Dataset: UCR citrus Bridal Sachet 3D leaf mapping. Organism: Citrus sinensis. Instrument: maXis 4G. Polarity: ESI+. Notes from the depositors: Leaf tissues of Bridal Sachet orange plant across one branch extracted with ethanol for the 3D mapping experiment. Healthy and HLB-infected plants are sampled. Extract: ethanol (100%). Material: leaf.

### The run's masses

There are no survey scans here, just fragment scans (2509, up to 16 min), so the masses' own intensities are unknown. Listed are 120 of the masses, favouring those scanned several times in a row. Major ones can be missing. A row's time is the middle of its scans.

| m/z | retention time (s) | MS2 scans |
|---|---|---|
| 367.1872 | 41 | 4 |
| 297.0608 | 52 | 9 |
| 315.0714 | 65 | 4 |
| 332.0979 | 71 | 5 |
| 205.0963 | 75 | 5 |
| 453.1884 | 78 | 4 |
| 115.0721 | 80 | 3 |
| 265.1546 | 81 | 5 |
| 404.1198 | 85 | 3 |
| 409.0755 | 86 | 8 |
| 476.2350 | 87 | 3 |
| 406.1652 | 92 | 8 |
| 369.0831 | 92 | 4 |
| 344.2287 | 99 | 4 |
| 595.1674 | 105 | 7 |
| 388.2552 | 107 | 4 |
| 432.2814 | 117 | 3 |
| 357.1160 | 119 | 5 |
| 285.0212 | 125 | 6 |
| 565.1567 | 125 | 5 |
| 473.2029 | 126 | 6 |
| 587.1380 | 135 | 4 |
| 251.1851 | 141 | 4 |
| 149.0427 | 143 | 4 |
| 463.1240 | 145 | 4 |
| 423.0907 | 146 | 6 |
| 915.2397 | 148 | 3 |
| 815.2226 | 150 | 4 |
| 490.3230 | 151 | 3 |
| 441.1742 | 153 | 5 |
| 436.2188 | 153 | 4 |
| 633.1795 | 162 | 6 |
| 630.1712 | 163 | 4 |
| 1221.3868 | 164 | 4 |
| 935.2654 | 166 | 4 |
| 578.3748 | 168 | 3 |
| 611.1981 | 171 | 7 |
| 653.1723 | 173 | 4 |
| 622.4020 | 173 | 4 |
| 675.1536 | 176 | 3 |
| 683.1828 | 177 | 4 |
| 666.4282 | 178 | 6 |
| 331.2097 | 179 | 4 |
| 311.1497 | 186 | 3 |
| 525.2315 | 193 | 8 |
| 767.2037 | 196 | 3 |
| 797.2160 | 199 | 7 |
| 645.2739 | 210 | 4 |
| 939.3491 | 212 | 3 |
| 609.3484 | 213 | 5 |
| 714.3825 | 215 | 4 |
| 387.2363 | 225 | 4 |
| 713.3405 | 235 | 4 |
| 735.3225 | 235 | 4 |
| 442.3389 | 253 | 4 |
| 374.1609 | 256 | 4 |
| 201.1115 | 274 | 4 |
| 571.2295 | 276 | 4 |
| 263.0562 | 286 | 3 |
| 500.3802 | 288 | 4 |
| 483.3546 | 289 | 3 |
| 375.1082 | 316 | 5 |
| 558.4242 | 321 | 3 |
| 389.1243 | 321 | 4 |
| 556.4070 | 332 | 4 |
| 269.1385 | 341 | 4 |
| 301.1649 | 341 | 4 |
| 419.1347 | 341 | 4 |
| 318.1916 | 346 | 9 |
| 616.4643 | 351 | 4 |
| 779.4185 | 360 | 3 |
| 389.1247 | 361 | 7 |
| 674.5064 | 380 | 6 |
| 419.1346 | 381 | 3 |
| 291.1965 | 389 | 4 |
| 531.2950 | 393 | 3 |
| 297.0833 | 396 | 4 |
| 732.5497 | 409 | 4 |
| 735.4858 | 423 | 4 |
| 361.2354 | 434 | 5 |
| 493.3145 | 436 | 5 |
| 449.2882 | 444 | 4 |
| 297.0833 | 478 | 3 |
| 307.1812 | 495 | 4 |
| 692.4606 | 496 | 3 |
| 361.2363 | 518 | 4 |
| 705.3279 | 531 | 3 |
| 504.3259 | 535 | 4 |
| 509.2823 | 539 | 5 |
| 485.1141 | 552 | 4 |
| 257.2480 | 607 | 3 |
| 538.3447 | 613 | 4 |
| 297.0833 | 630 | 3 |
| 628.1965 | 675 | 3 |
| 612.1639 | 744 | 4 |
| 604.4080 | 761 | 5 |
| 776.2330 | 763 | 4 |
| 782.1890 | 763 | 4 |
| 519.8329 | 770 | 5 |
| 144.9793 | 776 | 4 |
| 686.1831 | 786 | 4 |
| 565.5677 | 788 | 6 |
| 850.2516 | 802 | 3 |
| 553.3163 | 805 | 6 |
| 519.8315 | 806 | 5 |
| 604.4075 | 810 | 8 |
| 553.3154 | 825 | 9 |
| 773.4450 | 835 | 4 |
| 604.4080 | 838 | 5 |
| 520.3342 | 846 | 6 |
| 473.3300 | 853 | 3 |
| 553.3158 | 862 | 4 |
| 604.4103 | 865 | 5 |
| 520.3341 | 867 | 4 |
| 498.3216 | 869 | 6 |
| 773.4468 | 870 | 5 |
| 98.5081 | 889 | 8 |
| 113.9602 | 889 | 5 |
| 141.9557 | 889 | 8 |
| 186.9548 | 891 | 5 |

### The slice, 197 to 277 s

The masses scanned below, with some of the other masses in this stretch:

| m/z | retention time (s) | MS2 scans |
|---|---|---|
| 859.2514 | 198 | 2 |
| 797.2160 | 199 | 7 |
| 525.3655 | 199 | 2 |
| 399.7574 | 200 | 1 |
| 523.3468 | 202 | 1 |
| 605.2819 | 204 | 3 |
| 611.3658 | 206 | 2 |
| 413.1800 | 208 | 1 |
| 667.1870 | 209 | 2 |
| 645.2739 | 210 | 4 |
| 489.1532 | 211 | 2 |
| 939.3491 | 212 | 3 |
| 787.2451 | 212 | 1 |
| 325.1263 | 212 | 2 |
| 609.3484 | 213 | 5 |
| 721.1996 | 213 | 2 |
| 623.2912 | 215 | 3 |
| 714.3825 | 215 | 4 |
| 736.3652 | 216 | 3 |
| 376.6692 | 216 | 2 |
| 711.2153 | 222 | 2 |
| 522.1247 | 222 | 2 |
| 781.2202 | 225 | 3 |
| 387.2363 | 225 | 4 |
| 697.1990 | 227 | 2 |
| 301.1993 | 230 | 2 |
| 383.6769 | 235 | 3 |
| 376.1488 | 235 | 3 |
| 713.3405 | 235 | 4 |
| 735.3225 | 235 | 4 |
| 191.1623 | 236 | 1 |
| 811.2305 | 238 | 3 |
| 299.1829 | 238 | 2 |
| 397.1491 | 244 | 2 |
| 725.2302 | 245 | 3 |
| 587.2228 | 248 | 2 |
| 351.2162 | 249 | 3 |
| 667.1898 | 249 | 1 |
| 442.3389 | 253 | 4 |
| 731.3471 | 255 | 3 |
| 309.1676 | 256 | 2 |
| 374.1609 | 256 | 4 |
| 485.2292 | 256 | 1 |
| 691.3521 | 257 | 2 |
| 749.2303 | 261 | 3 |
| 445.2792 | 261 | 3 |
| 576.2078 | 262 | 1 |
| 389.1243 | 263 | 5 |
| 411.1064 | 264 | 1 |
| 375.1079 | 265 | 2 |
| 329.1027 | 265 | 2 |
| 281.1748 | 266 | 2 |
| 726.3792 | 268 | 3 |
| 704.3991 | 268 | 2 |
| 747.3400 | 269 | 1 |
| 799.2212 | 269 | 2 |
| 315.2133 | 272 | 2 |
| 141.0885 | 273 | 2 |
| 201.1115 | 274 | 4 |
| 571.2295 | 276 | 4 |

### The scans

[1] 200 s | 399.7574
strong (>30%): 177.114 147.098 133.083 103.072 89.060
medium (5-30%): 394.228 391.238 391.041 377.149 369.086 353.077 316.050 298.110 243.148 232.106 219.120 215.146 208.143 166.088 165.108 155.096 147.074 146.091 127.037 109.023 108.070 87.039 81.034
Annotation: By mass alone: 146.091 C5H12N3O2+, 89.060 C4H9O2+, 81.034 C5H5O+. Possible markers: 89.060 (polyethylene glycol unit).

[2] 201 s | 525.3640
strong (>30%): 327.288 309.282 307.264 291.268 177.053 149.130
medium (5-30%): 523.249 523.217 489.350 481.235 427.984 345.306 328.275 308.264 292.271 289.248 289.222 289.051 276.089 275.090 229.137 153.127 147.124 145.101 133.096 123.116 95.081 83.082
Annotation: Best ion formula, uncertain: C26H53O10+. A better scan would help confirm this. Much of the strong signal is not assigned to this ion.

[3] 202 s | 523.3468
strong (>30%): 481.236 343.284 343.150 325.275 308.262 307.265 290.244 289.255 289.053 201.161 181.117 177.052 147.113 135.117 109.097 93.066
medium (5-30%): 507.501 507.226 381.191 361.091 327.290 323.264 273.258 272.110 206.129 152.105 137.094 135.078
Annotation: Neutral losses: C6H12O6 to 343.284. By mass alone: 135.117 C10H15+.

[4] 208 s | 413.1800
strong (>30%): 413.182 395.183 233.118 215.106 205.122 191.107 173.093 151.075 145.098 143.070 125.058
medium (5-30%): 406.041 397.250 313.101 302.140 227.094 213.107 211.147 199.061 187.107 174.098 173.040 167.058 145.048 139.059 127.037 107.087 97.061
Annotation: The ion is C20H29O9+. A better scan would help confirm this.

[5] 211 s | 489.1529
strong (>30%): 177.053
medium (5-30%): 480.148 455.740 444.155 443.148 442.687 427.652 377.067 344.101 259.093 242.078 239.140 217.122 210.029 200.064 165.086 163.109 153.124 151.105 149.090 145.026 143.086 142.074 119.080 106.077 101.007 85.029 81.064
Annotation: Neutral losses: CH2O2 to 443.148. By mass alone: 149.090 C5H13N2O3+, 143.086 C11H11+, 119.080 C4H11N2O2+, 85.029 C4H5O2+.

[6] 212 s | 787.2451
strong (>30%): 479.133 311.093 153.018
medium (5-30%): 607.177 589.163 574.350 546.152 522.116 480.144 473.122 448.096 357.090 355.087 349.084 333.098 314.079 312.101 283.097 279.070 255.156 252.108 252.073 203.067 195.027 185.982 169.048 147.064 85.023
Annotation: Best ion formula, uncertain: C38H43O18+. Estimated probability 0.53.
Peaks:
  147.064 C6H11O4+
  153.018 C7H5O4+
  169.048 C8H9O4+
  195.027 C9H7O5+
  255.156 C14H23O4+
  279.070 C10H15O9+
  283.097 C17H15O4+
  311.093 C18H15O5+
  333.098 C17H17O7+
  349.084 C24H13O3+
  355.087 C12H19O12+
  473.122 C27H21O8+
  479.133 C26H23O9+
  589.163 C32H29O11+
  607.177 C32H31O12+

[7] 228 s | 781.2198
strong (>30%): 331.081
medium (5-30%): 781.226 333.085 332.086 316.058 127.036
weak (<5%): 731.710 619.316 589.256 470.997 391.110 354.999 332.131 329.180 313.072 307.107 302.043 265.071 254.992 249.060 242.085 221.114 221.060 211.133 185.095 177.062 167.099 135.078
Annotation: Best ion formula, uncertain: C35H41O20+. A better scan would help confirm this. Estimated probability 0.80.
Peaks:
  313.072 C17H13O6+
  329.180 C13H29O9+
  331.081 C17H15O7+

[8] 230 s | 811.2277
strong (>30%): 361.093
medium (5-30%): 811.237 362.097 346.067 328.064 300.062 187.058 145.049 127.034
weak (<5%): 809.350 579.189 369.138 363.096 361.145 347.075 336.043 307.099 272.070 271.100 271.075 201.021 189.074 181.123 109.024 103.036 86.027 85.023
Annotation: Best ion formula, uncertain: C36H43O21+. Estimated probability 0.80.
Peaks:
  145.049 C6H9O4+
  187.058 C8H11O5+
  271.075 C19H11O2+

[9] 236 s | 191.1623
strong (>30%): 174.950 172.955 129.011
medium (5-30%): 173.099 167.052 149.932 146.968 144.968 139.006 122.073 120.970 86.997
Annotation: Best ion formula, uncertain: C10H23O3+. A better scan would help confirm this. Much of the strong signal is not assigned to this ion.

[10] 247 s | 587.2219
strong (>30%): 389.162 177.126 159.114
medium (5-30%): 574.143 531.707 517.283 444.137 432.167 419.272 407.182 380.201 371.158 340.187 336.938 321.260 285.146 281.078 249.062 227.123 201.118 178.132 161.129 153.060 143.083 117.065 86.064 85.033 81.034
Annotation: Not annotated.

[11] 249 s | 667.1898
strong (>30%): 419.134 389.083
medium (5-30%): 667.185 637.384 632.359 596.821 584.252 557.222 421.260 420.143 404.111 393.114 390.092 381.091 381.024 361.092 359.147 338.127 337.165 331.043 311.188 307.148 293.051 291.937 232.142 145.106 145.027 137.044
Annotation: Best ion formula, uncertain: C30H35O17+. A better scan would help confirm this. Estimated probability 0.79.
Peaks:
  137.044 C4H9O5+
  145.027 C9H5O2+
  293.051 C10H13O10+
  307.148 C24H19+
  331.043 C16H11O8+
  337.165 C18H25O6+
  359.147 C20H23O6+
  361.092 C18H17O8+
  389.083 C19H17O9+
  393.114 C19H21O9+
  667.185 precursor

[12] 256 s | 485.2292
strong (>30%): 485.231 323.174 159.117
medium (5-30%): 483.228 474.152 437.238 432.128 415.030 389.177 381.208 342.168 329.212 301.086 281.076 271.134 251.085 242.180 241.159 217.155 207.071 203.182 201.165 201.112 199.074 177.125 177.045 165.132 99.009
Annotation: Neutral losses: C6H10O5 to 323.174. By mass alone: 159.117 C12H15+.

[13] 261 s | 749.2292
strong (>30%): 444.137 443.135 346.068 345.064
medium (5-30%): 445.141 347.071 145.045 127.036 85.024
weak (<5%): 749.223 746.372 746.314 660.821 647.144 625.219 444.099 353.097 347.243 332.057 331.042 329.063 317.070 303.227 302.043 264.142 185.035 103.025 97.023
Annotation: Best ion formula, uncertain: C35H41O18+. Estimated probability 0.81.
Peaks:
  317.070 C9H17O12+
  345.064 C10H17O13+
  749.223 precursor

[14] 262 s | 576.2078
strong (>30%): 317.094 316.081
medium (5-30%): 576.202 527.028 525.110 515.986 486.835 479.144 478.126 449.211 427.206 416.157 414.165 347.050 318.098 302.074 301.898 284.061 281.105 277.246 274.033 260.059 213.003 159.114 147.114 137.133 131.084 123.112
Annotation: By mass alone: 137.133 C10H17+. Tentative formulas, best first: C28H34NO12+, score 0.38.

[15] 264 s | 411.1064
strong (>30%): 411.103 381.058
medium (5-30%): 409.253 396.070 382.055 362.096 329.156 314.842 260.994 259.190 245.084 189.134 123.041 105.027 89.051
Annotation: Best ion formula, uncertain: C20H20NaO8+. A better scan would help confirm this.

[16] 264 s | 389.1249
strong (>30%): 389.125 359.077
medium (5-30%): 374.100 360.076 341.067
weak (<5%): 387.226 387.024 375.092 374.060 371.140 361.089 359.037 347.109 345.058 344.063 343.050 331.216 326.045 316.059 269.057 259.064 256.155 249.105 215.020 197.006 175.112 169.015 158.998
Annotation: [M+H]+ of C20H20O8: 5-Demethylnobiletin, COc1ccc(-c2cc(=O)c3c(O)c(OC)c(OC)c(OC)c3o2)cc1OC, or an isomer much like it. Estimated probability 0.94. Class: Flavonoids.
Structure candidates for C20H20O8 [M+H]+, most likely first:
  5-Demethylnobiletin, COc1ccc(-c2cc(=O)c3c(O)c(OC)c(OC)c(OC)c3o2)cc1OC 24%
  UNII-8YB4C23QVN, COc1ccc(-c2cc(=O)c3c(OC)c(OC)c(O)c(OC)c3o2)cc1OC 7%
  none of these 69%
Peaks:
  197.006 C8H5O6+
  341.067 C18H13O7+
  359.077 C18H15O8+ loss of C2H6
  361.089 C18H17O8+ loss of C2H4
  389.125 precursor

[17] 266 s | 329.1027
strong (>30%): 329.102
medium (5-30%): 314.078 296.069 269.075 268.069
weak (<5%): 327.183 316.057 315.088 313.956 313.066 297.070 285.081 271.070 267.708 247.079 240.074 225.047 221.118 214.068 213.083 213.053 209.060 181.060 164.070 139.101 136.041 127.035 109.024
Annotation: C18H17O6+; most likely C18H16O6 as [M+H]+. No structure assigned.

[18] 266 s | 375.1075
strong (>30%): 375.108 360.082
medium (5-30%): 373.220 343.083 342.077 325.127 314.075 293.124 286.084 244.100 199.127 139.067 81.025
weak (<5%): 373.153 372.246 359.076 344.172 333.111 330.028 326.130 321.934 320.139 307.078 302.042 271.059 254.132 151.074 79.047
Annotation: C19H19O8+; most likely C19H18O8 as [M+H]+. No structure assigned.

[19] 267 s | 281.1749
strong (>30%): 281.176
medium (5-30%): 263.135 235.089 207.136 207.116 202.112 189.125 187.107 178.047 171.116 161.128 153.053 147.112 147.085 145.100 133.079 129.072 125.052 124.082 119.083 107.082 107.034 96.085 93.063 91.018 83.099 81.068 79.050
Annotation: Best ion formula, uncertain: C16H25O4+.

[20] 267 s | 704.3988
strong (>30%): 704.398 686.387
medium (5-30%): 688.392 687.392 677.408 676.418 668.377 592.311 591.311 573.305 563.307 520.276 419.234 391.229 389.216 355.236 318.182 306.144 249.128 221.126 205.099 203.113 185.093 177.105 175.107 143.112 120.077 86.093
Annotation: C34H54N7O9+; most likely C34H53N7O9 as [M+H]+. No structure assigned. Estimated probability 0.85. Class: Carboxylic acids and derivatives.
Peaks:
  175.107 C7H15N2O3+
  203.113 C7H15N4O3+
  205.099 C16H13+
  668.377 C34H50N7O7+ loss of 2 H2O
  686.387 C34H52N7O8+ loss of H2O
  704.398 precursor

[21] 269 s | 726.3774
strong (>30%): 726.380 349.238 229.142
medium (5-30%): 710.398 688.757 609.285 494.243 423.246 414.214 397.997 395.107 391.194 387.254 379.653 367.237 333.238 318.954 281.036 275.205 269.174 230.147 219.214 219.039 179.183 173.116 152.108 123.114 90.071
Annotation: Comes out with scan 20, and the two masses fit one molecule, C34H53N7O9, as [M+H]+ there and [M+Na]+ here. That would make the ion C34H53N7NaO9+.
Peaks:
  173.116 C9H17O3+
  275.205 C12H27N4O3+
  726.380 precursor

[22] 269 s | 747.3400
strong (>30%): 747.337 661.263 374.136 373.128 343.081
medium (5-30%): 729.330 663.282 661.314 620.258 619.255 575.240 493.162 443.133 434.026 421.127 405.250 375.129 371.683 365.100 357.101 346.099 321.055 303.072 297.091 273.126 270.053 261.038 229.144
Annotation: Tentative formulas, best first: C42H51O12+, score 0.49; C43H47N4O8+, score 0.09.

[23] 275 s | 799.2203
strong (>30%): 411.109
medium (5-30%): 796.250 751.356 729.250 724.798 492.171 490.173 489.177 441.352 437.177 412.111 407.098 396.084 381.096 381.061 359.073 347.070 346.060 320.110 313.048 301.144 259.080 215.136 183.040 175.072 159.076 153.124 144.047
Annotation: The ion is C40H40NaO16+. A better scan would help confirm this. Estimated probability 0.96.
Peaks:
  153.124 C8H18NaO+
  159.076 C9H12NaO+
  175.072 C9H12NaO2+
  183.040 C10H8NaO2+
  301.144 C18H21O4+

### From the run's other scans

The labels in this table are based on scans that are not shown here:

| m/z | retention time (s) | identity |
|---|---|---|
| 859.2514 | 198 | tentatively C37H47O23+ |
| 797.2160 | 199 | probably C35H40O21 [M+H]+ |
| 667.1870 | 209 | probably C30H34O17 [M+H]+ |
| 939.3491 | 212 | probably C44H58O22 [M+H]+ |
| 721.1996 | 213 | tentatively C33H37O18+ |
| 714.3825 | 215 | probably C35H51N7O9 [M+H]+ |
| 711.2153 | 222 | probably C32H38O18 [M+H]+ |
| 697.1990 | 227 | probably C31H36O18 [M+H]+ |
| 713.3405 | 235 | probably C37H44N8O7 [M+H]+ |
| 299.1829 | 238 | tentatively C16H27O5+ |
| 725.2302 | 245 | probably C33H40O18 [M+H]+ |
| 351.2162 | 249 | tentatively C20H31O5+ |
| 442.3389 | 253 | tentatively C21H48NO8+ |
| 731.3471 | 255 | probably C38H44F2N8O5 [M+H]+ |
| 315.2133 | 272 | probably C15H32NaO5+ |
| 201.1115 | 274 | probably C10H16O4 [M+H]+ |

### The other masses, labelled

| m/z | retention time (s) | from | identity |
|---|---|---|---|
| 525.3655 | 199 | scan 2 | tentatively C26H53O10+ (the spectrum may be mixed) |
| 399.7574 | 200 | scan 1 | not assigned |
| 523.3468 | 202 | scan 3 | not assigned |
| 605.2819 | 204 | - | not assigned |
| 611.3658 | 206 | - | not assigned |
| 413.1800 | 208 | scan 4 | probably C20H29O9+ |
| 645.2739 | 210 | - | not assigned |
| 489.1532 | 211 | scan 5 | not assigned |
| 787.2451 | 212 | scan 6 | tentatively C38H43O18+ |
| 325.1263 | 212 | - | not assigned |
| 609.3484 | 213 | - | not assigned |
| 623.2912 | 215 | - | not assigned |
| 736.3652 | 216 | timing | probably [M+Na]+ of the molecule that gives 714.3825 (C35H51N7O9) |
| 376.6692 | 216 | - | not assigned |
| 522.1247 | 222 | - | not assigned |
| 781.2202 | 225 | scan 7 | tentatively C35H41O20+ |
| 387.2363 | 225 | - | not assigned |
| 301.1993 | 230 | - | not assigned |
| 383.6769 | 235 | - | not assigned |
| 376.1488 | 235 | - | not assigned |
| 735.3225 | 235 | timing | probably [M+Na]+ of the molecule that gives 713.3405 (C37H44N8O7) |
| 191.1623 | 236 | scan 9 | tentatively C10H23O3+ (the spectrum may be mixed) |
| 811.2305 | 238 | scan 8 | tentatively C36H43O21+ |
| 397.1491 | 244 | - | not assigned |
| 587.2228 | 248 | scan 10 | not assigned |
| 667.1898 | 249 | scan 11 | tentatively C30H35O17+ |
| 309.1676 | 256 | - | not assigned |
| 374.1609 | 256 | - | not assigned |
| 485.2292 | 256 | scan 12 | not assigned |
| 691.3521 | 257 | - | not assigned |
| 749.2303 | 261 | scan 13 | tentatively C35H41O18+ |
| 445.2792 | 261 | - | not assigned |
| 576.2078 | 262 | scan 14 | not assigned |
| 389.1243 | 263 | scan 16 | 5-Demethylnobiletin or an isomer, C20H20O8 [M+H]+ |
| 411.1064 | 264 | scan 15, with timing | probably [M+Na]+ of the molecule that gives 389.1243 (5-Demethylnobiletin or an isomer) |
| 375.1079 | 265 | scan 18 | probably C19H18O8 [M+H]+ |
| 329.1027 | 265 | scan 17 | probably C18H16O6 [M+H]+ |
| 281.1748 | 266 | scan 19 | tentatively C16H25O4+ |
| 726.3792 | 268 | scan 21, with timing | probably [M+Na]+ of the molecule that gives 704.3991 (C34H53N7O9) |
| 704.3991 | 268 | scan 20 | probably C34H53N7O9 [M+H]+ |
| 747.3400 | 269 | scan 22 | not assigned |
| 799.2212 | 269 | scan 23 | probably C40H40NaO16+ |
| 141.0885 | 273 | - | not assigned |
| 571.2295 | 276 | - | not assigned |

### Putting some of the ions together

- At 215 s, 2 masses probably come from one molecule, C35H51N7O9: 714.3825 [M+H]+ and 736.3652 [M+Na]+.
- At 235 s, 2 masses probably come from one molecule, C37H44N8O7: 713.3405 [M+H]+ and 735.3225 [M+Na]+.
- At 263 s, 2 masses probably come from one molecule, 5-Demethylnobiletin or an isomer (C20H20O8): 389.1243 [M+H]+ and 411.1064 [M+Na]+.
- At 268 s, 2 masses probably come from one molecule, C34H53N7O9: 704.3991 [M+H]+ and 726.3792 [M+Na]+.